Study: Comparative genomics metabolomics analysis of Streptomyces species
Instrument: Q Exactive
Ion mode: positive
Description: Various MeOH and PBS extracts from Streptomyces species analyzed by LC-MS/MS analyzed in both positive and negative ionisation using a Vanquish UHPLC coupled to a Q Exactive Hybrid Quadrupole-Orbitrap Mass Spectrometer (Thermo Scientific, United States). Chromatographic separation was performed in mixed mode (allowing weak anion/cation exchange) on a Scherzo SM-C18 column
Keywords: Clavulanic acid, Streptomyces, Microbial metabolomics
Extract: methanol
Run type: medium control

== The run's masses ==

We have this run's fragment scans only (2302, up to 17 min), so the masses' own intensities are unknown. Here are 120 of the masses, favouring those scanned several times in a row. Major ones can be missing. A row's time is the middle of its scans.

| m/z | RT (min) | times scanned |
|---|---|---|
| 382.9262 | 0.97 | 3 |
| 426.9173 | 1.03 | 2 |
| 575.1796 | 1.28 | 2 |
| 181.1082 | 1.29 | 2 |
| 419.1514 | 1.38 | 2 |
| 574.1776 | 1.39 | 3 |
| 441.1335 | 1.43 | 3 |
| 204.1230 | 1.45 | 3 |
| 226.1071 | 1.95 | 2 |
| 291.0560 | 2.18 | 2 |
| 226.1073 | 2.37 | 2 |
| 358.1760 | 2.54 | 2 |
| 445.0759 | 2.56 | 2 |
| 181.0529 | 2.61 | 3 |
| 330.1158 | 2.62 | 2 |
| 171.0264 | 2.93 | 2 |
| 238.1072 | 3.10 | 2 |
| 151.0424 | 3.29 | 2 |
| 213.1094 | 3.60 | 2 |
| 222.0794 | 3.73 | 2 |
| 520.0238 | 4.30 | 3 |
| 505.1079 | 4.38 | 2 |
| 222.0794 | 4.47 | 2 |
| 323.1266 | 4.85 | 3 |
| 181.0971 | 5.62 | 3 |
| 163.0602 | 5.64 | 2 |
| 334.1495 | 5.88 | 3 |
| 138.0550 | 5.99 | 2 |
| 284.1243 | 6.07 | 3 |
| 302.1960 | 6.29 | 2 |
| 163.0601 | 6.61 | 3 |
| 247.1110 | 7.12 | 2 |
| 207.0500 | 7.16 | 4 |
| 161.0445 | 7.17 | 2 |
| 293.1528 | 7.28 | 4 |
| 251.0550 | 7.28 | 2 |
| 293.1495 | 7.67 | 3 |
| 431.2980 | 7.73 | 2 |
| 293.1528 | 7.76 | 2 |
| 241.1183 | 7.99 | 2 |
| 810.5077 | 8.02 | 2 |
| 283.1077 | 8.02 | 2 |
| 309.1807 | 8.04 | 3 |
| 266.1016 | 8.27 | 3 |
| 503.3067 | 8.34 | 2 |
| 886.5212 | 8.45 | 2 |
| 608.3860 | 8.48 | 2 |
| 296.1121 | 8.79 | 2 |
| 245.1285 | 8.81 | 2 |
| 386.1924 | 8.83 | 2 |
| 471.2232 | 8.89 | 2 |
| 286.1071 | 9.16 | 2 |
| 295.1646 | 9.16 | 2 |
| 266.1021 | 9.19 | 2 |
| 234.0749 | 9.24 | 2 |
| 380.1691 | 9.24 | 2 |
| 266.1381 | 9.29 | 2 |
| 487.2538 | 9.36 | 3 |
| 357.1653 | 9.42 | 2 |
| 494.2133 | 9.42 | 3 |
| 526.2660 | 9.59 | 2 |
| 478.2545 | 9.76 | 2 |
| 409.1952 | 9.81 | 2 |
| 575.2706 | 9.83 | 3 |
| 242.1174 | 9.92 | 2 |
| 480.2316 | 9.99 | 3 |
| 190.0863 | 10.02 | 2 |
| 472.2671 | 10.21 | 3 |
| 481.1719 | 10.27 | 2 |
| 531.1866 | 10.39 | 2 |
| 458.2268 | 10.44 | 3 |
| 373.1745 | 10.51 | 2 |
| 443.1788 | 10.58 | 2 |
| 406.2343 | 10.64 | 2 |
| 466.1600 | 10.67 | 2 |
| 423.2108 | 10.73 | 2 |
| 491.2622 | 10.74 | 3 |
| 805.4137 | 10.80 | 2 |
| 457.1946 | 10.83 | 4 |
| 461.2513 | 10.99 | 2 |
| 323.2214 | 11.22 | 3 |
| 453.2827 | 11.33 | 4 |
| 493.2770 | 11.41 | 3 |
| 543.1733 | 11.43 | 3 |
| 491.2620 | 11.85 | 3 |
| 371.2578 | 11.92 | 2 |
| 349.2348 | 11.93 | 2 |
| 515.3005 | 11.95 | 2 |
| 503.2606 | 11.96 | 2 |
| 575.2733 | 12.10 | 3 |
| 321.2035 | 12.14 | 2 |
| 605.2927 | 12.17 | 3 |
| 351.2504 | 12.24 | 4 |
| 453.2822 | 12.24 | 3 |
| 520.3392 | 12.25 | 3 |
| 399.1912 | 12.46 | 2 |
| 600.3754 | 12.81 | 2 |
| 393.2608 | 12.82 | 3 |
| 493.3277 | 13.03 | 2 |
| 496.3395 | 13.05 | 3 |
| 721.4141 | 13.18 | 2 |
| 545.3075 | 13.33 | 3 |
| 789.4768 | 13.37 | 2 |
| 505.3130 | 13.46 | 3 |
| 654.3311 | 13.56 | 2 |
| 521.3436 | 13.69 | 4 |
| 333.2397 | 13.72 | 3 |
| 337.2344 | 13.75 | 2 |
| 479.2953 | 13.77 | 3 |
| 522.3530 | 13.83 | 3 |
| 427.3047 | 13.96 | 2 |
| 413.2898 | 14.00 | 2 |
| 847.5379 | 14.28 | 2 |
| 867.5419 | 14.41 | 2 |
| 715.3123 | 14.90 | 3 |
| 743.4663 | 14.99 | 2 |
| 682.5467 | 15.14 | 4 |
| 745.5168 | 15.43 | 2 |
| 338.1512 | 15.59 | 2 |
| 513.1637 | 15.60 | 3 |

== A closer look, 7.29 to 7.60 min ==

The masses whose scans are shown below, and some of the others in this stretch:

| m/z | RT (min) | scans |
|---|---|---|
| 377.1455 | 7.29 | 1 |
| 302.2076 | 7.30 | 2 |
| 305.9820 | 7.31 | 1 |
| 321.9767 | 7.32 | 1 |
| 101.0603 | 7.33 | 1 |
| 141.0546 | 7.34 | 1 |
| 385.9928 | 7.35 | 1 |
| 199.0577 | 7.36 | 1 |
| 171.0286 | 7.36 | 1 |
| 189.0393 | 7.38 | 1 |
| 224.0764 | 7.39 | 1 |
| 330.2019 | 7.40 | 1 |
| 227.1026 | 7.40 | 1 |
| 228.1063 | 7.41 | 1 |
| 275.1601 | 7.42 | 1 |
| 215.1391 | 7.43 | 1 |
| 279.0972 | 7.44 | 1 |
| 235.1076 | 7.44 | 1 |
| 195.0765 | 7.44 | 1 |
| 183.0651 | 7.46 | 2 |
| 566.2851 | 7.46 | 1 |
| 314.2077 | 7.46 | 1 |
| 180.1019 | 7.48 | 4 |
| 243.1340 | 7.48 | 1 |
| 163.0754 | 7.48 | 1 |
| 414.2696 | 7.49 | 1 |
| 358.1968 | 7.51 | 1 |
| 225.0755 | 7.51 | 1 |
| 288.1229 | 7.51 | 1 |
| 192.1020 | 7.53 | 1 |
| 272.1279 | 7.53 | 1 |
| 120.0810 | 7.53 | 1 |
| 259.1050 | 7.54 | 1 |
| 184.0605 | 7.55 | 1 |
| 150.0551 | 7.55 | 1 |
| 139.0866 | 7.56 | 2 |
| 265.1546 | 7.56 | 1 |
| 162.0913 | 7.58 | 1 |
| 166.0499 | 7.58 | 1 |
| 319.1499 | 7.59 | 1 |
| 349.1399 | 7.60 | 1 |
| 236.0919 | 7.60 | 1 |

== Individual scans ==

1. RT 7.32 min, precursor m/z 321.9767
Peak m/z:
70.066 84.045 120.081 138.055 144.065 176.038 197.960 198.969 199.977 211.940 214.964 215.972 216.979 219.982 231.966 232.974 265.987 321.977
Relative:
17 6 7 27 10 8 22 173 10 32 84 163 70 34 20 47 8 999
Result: Likely inorganic or metal-containing ion.

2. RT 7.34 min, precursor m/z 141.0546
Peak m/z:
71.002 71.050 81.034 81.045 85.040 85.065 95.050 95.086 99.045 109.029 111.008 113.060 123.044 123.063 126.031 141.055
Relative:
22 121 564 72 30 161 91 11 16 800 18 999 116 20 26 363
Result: Likely formula C7H8O3 ([M+H]+, ion C7H9O3+).
Assigned peaks:
71.050: C4H7O+ loss of C3H2O2
81.034: C5H5O+ loss of C2H4O2
85.065: C5H9O+ loss of C2O2
95.050: C6H7O+ loss of CH2O2
109.029: C6H5O2+ loss of CH4O
113.060: C6H9O2+ loss of CO
123.044: C7H7O2+ loss of H2O
141.055: C7H9O3+ (precursor)

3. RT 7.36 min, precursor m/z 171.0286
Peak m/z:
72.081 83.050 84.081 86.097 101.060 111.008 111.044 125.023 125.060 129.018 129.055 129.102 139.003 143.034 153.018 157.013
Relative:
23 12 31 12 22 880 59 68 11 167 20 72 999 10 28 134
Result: Ion formula C7H7O5+; adduct and structure open.
Assigned peaks:
111.008: C5H3O3+ loss of C2H4O2
125.023: C6H5O3+ loss of CH2O2
129.018: C5H5O4+ loss of C2H2O
157.013: C6H5O5+ loss of CH2

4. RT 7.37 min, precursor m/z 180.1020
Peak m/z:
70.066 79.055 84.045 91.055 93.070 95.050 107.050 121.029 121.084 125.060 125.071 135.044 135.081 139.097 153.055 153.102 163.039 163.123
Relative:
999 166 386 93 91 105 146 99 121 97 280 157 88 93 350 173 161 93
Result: Likely formula C10H13NO2 ([M+H]+, ion C10H14NO2+).
Assigned peaks:
70.066: C4H8N+
79.055: C6H7+
84.045: C4H6NO+ loss of C6H8O
91.055: C7H7+ loss of C3H7NO2
93.070: C7H9+ loss of C3H5NO2
95.050: C6H7O+ loss of C4H7NO
107.050: C7H7O+ loss of C3H7NO
121.029: C7H5O2+ loss of C3H9N
125.060: C7H9O2+ loss of C3H5N
135.044: C8H7O2+ loss of C2H7N
135.081: C9H11O+ loss of CH3NO

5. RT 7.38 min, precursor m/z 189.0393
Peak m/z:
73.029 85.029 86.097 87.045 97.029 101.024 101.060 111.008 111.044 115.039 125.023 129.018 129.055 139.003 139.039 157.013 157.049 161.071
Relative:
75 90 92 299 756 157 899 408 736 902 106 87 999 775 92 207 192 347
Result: Ion formula C7H9O6+; adduct and structure open.
Assigned peaks:
73.029: C3H5O2+
85.029: C4H5O2+
87.045: C4H7O2+
97.029: C5H5O2+ loss of C2H4O4
101.024: C4H5O3+ loss of C3H4O3
101.060: C5H9O2+ loss of C2O4
111.008: C5H3O3+ loss of C2H6O3
111.044: C6H7O2+ loss of CH2O4
115.039: C5H7O3+ loss of C2H2O3
125.023: C6H5O3+ loss of CH2O2 + H2O
129.018: C5H5O4+ loss of C2H4O2
157.013: C6H5O5+ loss of CH4O

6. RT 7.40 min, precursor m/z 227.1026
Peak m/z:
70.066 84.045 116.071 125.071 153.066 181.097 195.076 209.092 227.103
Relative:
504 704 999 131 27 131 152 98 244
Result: [M+H]+, C10H14N2O4, O=C1CCC(C(=O)N2CCCC2C(=O)O)N1, PyroGlu-Pro [level 2]. Class: Carboxylic acids and derivatives.
Assigned peaks:
70.066: C4H8N+ pyrrolinium (proline/pyrrolidine immonium)
84.045: C4H6NO+ (*C1CCC(=O)N1)
116.071: C5H10NO2+
125.071: C6H9N2O+
181.097: C9H13N2O2+ loss of CH2O2
209.092: C10H13N2O3+ loss of H2O
227.103: C10H15N2O4+ (precursor)

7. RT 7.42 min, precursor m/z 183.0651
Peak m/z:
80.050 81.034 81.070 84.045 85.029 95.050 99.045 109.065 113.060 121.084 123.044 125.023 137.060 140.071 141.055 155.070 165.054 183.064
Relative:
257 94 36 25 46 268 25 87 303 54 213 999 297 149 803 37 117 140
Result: Ion formula C9H11O4+; adduct and structure open.
Assigned peaks:
81.034: C5H5O+
85.029: C4H5O2+ loss of C5H6O2
95.050: C6H7O+ loss of C3H4O3
109.065: C7H9O+ loss of C2H2O3
113.060: C6H9O2+ loss of C3H2O2
123.044: C7H7O2+ loss of C2H4O2
125.023: C6H5O3+ loss of C3H6O
137.060: C8H9O2+ loss of CH2O2
141.055: C7H9O3+ loss of C2H2O
165.054: C9H9O3+ loss of H2O
183.064: C9H11O4+ (precursor)

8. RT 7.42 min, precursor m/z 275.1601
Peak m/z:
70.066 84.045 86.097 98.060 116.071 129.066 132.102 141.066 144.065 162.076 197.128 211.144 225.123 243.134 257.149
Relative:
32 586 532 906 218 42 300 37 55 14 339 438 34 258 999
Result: Likely formula C12H22N2O5 ([M+H]+, ion C12H23N2O5+). Class: Carboxylic acids and derivatives.
Assigned peaks:
84.045: C4H6NO+
86.097: C5H12N+
98.060: C5H8NO+
116.071: C5H10NO2+
129.066: C5H9N2O2+
132.102: C6H14NO2+
144.065: C6H10NO3+
197.128: C10H17N2O2+ loss of C2H6O3
211.144: C11H19N2O2+ loss of CH2O2 + H2O
243.134: C11H19N2O4+ loss of CH4O
257.149: C12H21N2O4+ loss of H2O

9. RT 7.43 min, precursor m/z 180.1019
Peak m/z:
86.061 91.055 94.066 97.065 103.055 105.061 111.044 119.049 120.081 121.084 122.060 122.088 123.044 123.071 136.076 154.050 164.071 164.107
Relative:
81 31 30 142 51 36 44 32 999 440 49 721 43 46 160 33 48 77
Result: Likely formula C10H13NO2 ([M+H]+, ion C10H14NO2+).
Ranked candidates for C10H13NO2 [M+H]+:
Methyl l-phenylalaninate, COC(=O)C(N)Cc1ccccc1, p=10%
not listed, p=90%
Assigned peaks:
86.061: C4H8NO+ loss of C6H6O
97.065: C6H9O+ loss of C4H5NO
103.055: C8H7+ loss of C2H7NO2
111.044: C6H7O2+ loss of C4H7N
120.081: C8H10N+ loss of C2H4O2
122.060: C7H8NO+ loss of C3H6O
123.044: C7H7O2+ loss of C3H7N
136.076: C8H10NO+ loss of C2H4O
164.071: C9H10NO2+ loss of CH4

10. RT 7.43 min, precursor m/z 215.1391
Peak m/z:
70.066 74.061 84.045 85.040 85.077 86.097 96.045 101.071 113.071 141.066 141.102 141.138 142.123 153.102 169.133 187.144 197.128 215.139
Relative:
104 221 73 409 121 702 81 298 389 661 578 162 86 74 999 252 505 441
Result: Ion formula C10H19N2O3+; adduct and structure open.
Assigned peaks:
70.066: C4H8N+
74.061: C3H8NO+
84.045: C4H6NO+
85.040: C3H5N2O+
85.077: C4H9N2+
86.097: C5H12N+
96.045: C5H6NO+
101.071: C4H9N2O+
113.071: C5H9N2O+
141.066: C6H9N2O2+ loss of C4H10O
141.102: C7H13N2O+ loss of C3H6O2
141.138: C8H17N2+ loss of C2H2O3
142.123: C8H16NO+ loss of C2H3NO2
153.102: C8H13N2O+ loss of C2H6O2
169.133: C9H17N2O+ loss of CH2O2
187.144: C9H19N2O2+ loss of CO
197.128: C10H17N2O2+ loss of H2O
215.139: C10H19N2O3+ (precursor)

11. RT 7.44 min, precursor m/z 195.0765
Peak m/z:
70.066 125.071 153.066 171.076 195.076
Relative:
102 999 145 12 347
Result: Ion formula C9H11N2O3+; adduct and structure open.
Assigned peaks:
70.066: C4H8N+
125.071: C6H9N2O+ loss of C3H2O2
153.066: C7H9N2O2+ loss of C2H2O
195.076: C9H11N2O3+ (precursor)

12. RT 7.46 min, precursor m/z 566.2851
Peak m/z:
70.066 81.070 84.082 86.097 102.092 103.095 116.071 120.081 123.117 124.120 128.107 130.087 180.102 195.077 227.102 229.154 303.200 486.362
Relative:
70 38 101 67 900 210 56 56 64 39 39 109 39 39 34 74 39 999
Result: By mass alone: 130.087 C6H12NO2+, 123.117 C9H15+, 120.081 C8H10N+, 116.071 C5H10NO2+, 102.092 C5H12NO+, 86.097 C5H12N+. No confident formula. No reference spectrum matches.

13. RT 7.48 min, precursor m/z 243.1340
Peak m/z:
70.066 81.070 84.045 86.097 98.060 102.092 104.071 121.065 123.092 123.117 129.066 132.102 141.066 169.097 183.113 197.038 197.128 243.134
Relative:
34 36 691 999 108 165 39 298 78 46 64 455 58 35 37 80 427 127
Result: Ion formula C11H19N2O4+; adduct and structure open. Class: Carboxylic acids and derivatives.
Assigned peaks:
84.045: C4H6NO+
86.097: C5H12N+
98.060: C5H8NO+
102.092: C5H12NO+
121.065: C8H9O+
123.092: C7H11N2+
123.117: C9H15+
129.066: C5H9N2O2+
132.102: C6H14NO2+
141.066: C6H9N2O2+
197.128: C10H17N2O2+ loss of CH2O2
243.134: C11H19N2O4+ (precursor)

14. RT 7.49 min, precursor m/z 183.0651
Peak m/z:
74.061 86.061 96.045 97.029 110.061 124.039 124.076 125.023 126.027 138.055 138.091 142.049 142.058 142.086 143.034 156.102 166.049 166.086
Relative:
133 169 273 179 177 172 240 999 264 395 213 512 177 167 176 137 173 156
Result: Likely formula C9H10O4 ([M+H]+, ion C9H11O4+). Some main peaks are unassigned, so the spectrum may be mixed.

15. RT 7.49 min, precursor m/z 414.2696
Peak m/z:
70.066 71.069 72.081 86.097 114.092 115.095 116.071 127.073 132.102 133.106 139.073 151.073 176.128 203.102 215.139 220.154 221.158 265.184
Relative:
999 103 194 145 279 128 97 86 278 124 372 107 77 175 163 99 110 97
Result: Tentative composition C18H40NO9+.
Ranked candidates for C18H39NO9 [M+H]+:
OCCOCCNCCOCCOCCOCCOCCOCCOCCO, p=25%
NCCOCCOCCOCCOCCOCCOCCOCCOCCO, p=5%
not listed, p=70%
Assigned peaks:
70.066: C4H8N+
72.081: C4H10N+
86.097: C5H12N+
114.092: C6H12NO+
116.071: C5H10NO2+
132.102: C6H14NO2+
176.128: C8H18NO3+
220.154: C10H22NO4+

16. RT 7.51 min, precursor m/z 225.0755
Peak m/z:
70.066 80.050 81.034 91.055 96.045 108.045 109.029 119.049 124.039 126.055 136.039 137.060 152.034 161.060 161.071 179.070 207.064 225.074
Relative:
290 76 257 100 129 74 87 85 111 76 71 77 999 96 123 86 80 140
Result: By mass alone: 152.034 C7H6NO3+, 109.029 C6H5O2+, 108.045 C6H6NO+, 96.045 C5H6NO+, 91.055 C7H7+, 81.034 C5H5O+, 80.050 C5H6N+. No confident formula. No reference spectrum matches.

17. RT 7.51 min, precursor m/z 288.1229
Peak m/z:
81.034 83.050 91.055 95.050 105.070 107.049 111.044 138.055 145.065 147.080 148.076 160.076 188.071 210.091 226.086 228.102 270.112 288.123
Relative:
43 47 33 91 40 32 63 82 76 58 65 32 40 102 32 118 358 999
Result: Ion formula C16H18NO4+; adduct and structure open.
Assigned peaks:
81.034: C5H5O+
83.050: C5H7O+
91.055: C7H7+
95.050: C6H7O+
105.070: C8H9+
107.049: C7H7O+
111.044: C6H7O2+
138.055: C7H8NO2+
145.065: C10H9O+
147.080: C10H11O+
148.076: C9H10NO+
160.076: C10H10NO+
188.071: C11H10NO2+
210.091: C14H12NO+ loss of C2H6O3
226.086: C14H12NO2+ loss of C2H6O2
228.102: C14H14NO2+ loss of C2H4O2
270.112: C16H16NO3+ loss of H2O
288.123: C16H18NO4+ (precursor)

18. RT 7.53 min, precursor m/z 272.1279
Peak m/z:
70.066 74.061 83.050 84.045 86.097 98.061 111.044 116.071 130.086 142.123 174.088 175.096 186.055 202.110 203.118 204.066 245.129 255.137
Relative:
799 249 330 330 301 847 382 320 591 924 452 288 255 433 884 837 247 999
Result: Precursor loses C5H8 to 204.066. By mass alone: 130.086 C6H12NO2+, 116.071 C5H10NO2+, 111.044 C6H7O2+, 98.061 C5H8NO+, 86.097 C5H12N+, 84.045 C4H6NO+, 83.050 C5H7O+. Commonly read as 86.097 (leucine or isoleucine immonium), 84.045 (glutamate or glutamine fragment), though other structures fit. No confident formula. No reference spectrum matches.

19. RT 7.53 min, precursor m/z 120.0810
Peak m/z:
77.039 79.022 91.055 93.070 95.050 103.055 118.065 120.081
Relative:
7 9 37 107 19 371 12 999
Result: Ion formula C8H10N+; adduct and structure open.
Assigned peaks:
91.055: C7H7+ loss of CH3N
93.070: C7H9+ loss of HCN
103.055: C8H7+ loss of NH3
120.081: C8H10N+ (precursor)

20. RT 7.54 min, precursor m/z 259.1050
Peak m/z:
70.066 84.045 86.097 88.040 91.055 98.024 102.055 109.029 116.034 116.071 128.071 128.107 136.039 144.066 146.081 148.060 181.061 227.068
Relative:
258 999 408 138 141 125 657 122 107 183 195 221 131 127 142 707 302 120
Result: By mass alone: 148.060 C5H10NO4+, 146.081 C6H12NO3+, 144.066 C6H10NO3+, 136.039 C7H6NO2+, 128.107 C7H14NO+, 128.071 C6H10NO2+, 116.071 C5H10NO2+, 116.034 C4H6NO3+, 109.029 C6H5O2+, 102.055 C4H8NO2+, 98.024 C4H4NO2+, 91.055 C7H7+, 88.040 C3H6NO2+, 86.097 C5H12N+, 84.045 C4H6NO+. Commonly read as 86.097 (leucine or isoleucine immonium), 84.045 (glutamate or glutamine fragment), though other structures fit. Candidate ion formulas, none certain: C7H20N2O6P+ 0.25. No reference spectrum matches.

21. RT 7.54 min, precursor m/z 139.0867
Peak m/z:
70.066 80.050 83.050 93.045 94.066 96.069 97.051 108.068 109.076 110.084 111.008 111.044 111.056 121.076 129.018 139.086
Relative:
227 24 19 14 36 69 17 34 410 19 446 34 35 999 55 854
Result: Likely formula C7H10N2O ([M+H]+, ion C7H11N2O+).
Ranked candidates for C7H10N2O [M+H]+:
2-(3-methylpyrazin-2-yl)ethanol, Cc1nccnc1CCO, p=30%
2-(6-methylpyrazin-2-yl)ethanol, Cc1cncc(CCO)n1, p=21%
2-(5-methylpyrazin-2-yl)ethanol, Cc1cnc(CCO)cn1, p=5%
3-(2-methyl-1H-imidazol-5-yl)prop-2-en-1-ol, Cc1ncc(C=CCO)[nH]1, p=3%
not listed, p=41%
Assigned peaks:
70.066: C4H8N+ loss of C3H3NO
109.076: C6H9N2+ loss of CH2O
121.076: C7H9N2+ loss of H2O
139.086: C7H11N2O+ (precursor)

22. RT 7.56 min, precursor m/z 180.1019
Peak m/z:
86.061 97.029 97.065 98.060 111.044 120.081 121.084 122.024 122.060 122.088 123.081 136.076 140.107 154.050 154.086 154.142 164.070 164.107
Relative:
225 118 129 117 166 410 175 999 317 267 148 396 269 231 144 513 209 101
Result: Ion formula C10H14NO2+; adduct and structure open.
Assigned peaks:
86.061: C4H8NO+ loss of C6H6O
97.029: C5H5O2+ loss of C5H9N
97.065: C6H9O+ loss of C4H5NO
98.060: C5H8NO+ loss of C5H6O
111.044: C6H7O2+ loss of C4H7N
120.081: C8H10N+ loss of C2H4O2
122.024: C6H4NO2+ loss of C4H10
122.060: C7H8NO+ loss of C3H6O
123.081: C8H11O+ loss of C2H3NO
136.076: C8H10NO+ loss of C2H4O
154.086: C8H12NO2+ loss of C2H2
164.070: C9H10NO2+ loss of CH4

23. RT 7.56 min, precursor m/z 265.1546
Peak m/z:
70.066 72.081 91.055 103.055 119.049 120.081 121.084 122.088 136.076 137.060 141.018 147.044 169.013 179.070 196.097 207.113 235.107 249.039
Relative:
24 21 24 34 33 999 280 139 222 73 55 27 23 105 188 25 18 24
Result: [M+H]+ of C14H20N2O3; a weak lead is Phenylalanylvaline, CC(C)C(NC(=O)C(N)Cc1ccccc1)C(=O)O or something close to it. Class: Carboxylic acids and derivatives.
Ranked candidates for C14H20N2O3 [M+H]+:
Phenylalanylvaline, CC(C)C(NC(=O)C(N)Cc1ccccc1)C(=O)O, p=44%
not listed, p=56%
Assigned peaks:
120.081: C8H10N+
136.076: C8H10NO+
137.060: C8H9O2+
179.070: C10H11O3+ loss of C4H10N2
196.097: C10H14NO3+ loss of C4H7N

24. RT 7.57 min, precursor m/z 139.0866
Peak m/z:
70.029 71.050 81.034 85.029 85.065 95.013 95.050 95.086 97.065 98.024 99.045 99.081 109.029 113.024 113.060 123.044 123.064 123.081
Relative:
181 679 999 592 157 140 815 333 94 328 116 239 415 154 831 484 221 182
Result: Ion formula C7H11N2O+; adduct and structure open. Some main peaks are unassigned, so the spectrum may be mixed.

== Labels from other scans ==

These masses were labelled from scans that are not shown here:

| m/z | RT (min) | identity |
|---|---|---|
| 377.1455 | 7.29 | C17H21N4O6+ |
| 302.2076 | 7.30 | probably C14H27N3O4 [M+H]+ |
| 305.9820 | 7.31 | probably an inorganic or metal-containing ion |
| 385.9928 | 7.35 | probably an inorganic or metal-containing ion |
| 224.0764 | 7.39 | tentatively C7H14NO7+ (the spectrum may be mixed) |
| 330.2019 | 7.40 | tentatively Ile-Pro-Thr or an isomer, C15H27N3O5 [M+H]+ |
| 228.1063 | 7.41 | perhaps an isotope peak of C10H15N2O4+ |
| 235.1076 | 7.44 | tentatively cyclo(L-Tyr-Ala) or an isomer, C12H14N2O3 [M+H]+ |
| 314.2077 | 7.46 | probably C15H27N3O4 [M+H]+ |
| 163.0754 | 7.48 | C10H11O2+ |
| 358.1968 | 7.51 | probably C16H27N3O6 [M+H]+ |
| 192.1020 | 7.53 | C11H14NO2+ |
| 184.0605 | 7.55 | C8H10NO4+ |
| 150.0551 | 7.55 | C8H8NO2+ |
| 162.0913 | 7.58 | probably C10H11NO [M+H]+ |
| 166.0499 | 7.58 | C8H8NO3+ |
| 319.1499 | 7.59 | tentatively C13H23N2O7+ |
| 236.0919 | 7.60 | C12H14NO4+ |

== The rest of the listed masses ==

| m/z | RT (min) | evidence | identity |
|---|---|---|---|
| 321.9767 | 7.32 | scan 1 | probably an inorganic or metal-containing ion |
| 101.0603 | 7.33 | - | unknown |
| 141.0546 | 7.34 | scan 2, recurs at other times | probably C7H8O3 [M+H]+ (perhaps background, or a peak's tail) |
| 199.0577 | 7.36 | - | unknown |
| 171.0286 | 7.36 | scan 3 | C7H7O5+ |
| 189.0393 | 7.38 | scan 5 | C7H9O6+ |
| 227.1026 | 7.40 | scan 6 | putatively PyroGlu-Pro, C10H14N2O4 [M+H]+ |
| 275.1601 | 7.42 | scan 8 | probably C12H22N2O5 [M+H]+ |
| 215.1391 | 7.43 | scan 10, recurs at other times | C10H19N2O3+ (perhaps background, or a peak's tail) |
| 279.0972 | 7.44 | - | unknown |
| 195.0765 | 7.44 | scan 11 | C9H11N2O3+ |
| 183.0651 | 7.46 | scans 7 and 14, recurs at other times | probably C9H10O4 [M+H]+ (the spectrum may be mixed) (perhaps background, or a peak's tail) |
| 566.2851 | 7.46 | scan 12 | unknown |
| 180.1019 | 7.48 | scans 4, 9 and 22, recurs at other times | probably C10H13NO2 [M+H]+ (perhaps background, or a peak's tail) |
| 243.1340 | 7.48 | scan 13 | C11H19N2O4+ |
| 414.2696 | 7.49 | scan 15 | tentatively C18H40NO9+ |
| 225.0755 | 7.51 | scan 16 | unknown |
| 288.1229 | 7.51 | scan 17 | C16H18NO4+ |
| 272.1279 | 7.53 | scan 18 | unknown |
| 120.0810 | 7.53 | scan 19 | C8H10N+ |
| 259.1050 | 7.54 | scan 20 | unknown |
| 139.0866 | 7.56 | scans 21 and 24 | probably C7H10N2O [M+H]+ |
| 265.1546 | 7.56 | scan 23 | tentatively Phenylalanylvaline or an isomer, C14H20N2O3 [M+H]+ |
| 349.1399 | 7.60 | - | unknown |